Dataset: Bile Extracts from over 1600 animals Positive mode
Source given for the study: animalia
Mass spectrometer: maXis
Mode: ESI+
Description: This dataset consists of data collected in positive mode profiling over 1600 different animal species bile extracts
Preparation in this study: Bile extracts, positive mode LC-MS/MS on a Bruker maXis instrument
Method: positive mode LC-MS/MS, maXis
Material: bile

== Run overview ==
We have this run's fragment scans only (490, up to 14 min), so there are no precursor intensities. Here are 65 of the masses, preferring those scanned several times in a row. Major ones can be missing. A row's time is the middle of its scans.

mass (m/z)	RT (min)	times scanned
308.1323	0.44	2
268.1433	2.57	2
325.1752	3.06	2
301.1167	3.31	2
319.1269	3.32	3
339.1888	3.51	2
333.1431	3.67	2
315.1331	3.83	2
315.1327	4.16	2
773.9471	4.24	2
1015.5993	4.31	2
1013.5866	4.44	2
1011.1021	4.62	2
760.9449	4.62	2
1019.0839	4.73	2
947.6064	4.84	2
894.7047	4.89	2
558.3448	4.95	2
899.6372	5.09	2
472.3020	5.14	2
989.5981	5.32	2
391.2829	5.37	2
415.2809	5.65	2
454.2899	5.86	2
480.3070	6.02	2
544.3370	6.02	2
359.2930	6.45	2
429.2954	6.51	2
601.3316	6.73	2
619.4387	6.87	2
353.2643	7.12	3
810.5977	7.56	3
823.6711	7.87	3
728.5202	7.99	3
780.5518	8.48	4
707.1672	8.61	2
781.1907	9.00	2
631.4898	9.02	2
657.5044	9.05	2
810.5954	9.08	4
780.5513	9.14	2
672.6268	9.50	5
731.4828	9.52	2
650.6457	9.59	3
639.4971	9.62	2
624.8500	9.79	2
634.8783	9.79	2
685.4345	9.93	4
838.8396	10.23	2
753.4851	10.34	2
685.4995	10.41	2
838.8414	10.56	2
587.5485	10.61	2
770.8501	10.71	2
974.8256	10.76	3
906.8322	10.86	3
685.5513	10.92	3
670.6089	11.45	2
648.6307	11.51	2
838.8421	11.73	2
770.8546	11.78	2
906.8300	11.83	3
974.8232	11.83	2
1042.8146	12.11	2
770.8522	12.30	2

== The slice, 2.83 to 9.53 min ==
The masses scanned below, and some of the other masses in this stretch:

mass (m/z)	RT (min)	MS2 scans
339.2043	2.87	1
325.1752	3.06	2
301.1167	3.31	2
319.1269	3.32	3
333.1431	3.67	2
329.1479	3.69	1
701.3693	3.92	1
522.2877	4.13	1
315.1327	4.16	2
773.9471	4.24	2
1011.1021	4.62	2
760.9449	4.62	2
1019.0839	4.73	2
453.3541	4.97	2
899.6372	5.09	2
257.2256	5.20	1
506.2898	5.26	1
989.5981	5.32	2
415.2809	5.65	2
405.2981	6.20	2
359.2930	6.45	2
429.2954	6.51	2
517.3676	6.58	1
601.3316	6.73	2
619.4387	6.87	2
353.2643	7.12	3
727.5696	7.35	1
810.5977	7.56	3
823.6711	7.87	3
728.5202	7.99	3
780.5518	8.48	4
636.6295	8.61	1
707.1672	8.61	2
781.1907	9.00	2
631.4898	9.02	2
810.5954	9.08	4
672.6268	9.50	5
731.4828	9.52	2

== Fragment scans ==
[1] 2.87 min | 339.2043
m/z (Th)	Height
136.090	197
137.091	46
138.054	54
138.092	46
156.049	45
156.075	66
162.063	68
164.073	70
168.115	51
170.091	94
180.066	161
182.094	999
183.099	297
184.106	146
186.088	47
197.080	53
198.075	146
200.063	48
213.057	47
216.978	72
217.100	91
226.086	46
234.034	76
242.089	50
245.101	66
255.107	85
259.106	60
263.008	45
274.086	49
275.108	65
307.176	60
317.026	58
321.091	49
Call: Fragment formulas: 217.100 C12H13N2O2+, 164.073 C9H10NO2+, 138.054 C7H8NO2+. C21H27N2O2+; most likely C21H26N2O2 as [M+H]+. No structure assigned. Much of the strong signal is not assigned to this ion.

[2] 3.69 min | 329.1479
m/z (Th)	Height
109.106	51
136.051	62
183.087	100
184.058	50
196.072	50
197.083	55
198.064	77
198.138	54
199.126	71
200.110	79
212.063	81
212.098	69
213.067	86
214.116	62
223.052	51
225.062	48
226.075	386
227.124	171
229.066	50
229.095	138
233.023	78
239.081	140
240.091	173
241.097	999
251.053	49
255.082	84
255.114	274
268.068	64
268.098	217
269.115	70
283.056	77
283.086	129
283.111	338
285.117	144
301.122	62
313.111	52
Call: C16H22N2NaO4+; most likely C16H22N2O4 as [M+Na]+. No structure assigned. This ion alone may not settle the call.

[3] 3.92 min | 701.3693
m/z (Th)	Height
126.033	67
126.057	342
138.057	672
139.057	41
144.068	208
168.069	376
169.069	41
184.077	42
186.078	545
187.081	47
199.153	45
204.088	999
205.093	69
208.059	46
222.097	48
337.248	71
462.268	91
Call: Assigned ions: 337.248 C19H33N2O3+, 204.088 C8H14NO5+, 199.153 C12H23S+, 186.078 C8H12NO4+, 184.077 C12H10NO+, 168.069 C5H14NO3S+. Tentative composition C34H57N2O11S+.

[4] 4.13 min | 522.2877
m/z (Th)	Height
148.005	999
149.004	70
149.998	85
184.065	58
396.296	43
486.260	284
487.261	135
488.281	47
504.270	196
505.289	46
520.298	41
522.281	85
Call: Assigned ions: 149.998 C5H5NNaOS+, 149.004 C6H6NaOS+. [M+Na]+ of C26H45NO6S. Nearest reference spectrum Taurochenodeoxycholic acid, CC(CCC(O)=NCCS(=O)(=O)O)C1CCC2C3C(O)CC4CC(O)CCC4(C)C3CCC12C; the fit is partial, so an isomer is as likely. Alternative with the same formula: Taurodeoxycholic acid (CC(CCC(=O)NCCS(=O)(=O)O)C1CCC2C3CCC4CC(O)CCC4(C)C3CC(O)C12C).

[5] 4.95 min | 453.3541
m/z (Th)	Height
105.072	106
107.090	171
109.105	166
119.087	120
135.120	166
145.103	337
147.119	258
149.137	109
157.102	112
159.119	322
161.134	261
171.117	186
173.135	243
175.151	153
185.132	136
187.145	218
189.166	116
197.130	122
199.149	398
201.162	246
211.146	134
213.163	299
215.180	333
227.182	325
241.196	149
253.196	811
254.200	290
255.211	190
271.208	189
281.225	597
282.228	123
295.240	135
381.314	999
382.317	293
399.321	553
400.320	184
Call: Level 2: C27H48O5 | [M+H]+ | OC1CC2CC(O)CCC2(C)C2CC(O)C3(C)C(C(C)CCC(O)C(C)CO)CCC3C12

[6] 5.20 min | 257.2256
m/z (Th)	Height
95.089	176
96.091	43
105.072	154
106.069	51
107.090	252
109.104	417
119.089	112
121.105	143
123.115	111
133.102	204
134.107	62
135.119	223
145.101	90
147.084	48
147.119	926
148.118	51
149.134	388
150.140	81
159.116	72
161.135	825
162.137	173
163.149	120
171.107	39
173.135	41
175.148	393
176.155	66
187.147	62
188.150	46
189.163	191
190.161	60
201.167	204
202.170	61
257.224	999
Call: Fragments: 175.148 C13H19+, 161.135 C12H17+, 149.134 C11H17+, 147.119 C11H15+. Ion formula C19H29+; adduct and structure open.
Ranked candidates:
  0.07 Androstenol, CC12C=CCC1C1CCC3CC(O)CCC3(C)C1CC2 as [M+H-H2O]+
  0.04 Androstane-3,17-diol, CC12CCC3C(CCC4CC(O)CCC43C)C1CCC2O as [M+H-2H2O]+
  0.89 not listed

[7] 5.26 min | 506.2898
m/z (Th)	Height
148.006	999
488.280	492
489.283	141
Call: Ion formula C26H45NNaO5S+; adduct and structure open. Class: Steroids and steroid derivatives.

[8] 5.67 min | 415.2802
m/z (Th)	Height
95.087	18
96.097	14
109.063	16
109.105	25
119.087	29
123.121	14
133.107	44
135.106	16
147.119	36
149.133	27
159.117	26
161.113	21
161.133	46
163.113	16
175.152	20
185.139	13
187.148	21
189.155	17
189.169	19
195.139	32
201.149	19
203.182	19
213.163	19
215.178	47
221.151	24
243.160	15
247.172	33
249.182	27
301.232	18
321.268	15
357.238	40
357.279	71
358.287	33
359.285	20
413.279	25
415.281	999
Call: [M+Na]+ of C24H40O4: Deoxycholic acid, CC(CCC(=O)O)C1CCC2C3CCC4CC(O)CCC4(C)C3CC(O)C12C, or an isomer much like it. Class: Steroids and steroid derivatives.
Ranked candidates for C24H40O4 [M+Na]+:
  0.30 Deoxycholic acid, CC(CCC(=O)O)C1CCC2C3CCC4CC(O)CCC4(C)C3CC(O)C12C
  0.09 1beta,3alpha-Dihydroxy-5beta-cholan-24-oic Acid, CC(CCC(=O)O)C1CCC2C3CCC4CC(O)CC(O)C4(C)C3CCC12C
  0.09 CC(CCC(=O)O)C1CCC2C3CCC4CC(O)CCC4(C)C3C(O)CC12C
  0.07 ChenoDeoxyCholic acid, CC(CCC(=O)O)C1CCC2C3C(O)CC4CC(O)CCC4(C)C3CCC12C
  0.06 Avideoxycholic acid, CC(CCC(=O)O)C1C(O)CC2C3CCC4CC(O)CCC4(C)C3CCC21C
  0.39 not listed

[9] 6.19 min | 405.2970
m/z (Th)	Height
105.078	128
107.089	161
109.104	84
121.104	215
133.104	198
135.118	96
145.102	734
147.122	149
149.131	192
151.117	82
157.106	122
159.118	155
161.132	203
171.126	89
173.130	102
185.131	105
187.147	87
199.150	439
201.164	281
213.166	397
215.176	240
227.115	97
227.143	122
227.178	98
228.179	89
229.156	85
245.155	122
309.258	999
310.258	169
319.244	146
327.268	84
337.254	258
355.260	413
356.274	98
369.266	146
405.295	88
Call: Assigned product ions: 309.258 C23H33+, 199.150 C15H19+, 145.102 C11H13+. C25H40O4, [M+H]+: methyl (3alpha)-3-hydroxy-12-oxocholan-24-oate or an isomer (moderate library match). O=C1CC2C(CCC3CC(O)CCC32C)C2CCC(C(C)CCC(=O)OC)C12C

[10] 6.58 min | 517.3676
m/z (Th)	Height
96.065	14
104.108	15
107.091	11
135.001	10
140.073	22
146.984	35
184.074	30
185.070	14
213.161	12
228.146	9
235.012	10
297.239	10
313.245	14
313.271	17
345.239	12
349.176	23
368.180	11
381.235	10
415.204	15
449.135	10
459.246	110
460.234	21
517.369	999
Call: Fragments with one fitting formula: 140.073 C7H10NO2+, 104.108 C5H14NO+. Formula: undetermined. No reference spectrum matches.

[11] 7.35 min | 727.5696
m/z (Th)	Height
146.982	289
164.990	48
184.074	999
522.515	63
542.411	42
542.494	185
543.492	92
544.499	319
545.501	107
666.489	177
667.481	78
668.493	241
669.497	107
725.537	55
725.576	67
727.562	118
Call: Ion formula C39H81N2NaO6P+; adduct and structure open.

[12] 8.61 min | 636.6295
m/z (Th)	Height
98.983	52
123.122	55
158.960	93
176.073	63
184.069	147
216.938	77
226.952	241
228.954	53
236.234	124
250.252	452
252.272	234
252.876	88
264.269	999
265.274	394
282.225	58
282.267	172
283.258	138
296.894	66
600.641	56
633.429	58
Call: C41H82NO3+; most likely C41H81NO3 as [M+H]+. No structure assigned. This scan alone may not settle the call.

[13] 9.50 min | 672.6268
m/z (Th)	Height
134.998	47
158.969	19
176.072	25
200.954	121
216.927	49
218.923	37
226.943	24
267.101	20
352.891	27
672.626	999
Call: Likely inorganic or metal-containing ion.

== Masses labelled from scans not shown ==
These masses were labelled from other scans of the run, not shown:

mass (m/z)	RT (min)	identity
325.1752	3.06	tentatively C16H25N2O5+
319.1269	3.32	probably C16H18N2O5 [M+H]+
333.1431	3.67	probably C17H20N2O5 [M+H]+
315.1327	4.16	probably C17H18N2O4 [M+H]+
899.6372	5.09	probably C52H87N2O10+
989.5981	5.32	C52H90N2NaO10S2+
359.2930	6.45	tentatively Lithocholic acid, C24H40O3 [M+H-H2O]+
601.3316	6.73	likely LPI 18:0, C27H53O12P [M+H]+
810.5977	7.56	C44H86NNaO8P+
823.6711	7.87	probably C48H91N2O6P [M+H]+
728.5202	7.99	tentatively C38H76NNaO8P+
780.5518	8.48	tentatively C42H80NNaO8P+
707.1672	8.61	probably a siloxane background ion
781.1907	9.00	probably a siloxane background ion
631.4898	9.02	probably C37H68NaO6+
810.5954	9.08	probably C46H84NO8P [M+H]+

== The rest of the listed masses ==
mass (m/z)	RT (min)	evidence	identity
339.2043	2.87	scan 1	probably C21H26N2O2 [M+H]+ (the spectrum may be mixed)
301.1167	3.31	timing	probably [M+H-H2O]+ of the molecule that gives 319.1269 (C16H18N2O5)
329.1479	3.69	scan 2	probably C16H22N2O4 [M+Na]+
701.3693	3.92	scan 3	tentatively C34H57N2O11S+
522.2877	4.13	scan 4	tentatively Taurochenodeoxycholic acid or an isomer, C26H45NO6S [M+Na]+
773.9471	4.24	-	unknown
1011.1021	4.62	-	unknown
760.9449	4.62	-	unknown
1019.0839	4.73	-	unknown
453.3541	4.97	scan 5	putatively CC(CO)C(O)CCC(C)C1CCC2C3C(O)CC4CC(O)CCC4(C)C3CC(O)C12C, C27H48O5 [M+H]+
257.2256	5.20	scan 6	C19H29+
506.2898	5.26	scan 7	C26H45NNaO5S+
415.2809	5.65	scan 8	Deoxycholic acid or an isomer, C24H40O4 [M+Na]+
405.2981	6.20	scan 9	tentatively methyl (3alpha)-3-hydroxy-12-oxocholan-24-oate or an isomer, C25H40O4 [M+H]+
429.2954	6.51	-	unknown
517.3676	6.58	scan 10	unknown
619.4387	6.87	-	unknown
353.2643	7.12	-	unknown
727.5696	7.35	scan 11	C39H81N2NaO6P+
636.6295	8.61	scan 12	probably C41H81NO3 [M+H]+
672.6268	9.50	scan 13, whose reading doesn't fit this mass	unknown
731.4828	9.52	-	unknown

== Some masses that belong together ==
- At 3.32 min, 2 masses probably come from one molecule, C16H18N2O5: 319.1269 [M+H]+ and 301.1167 [M+H-H2O]+.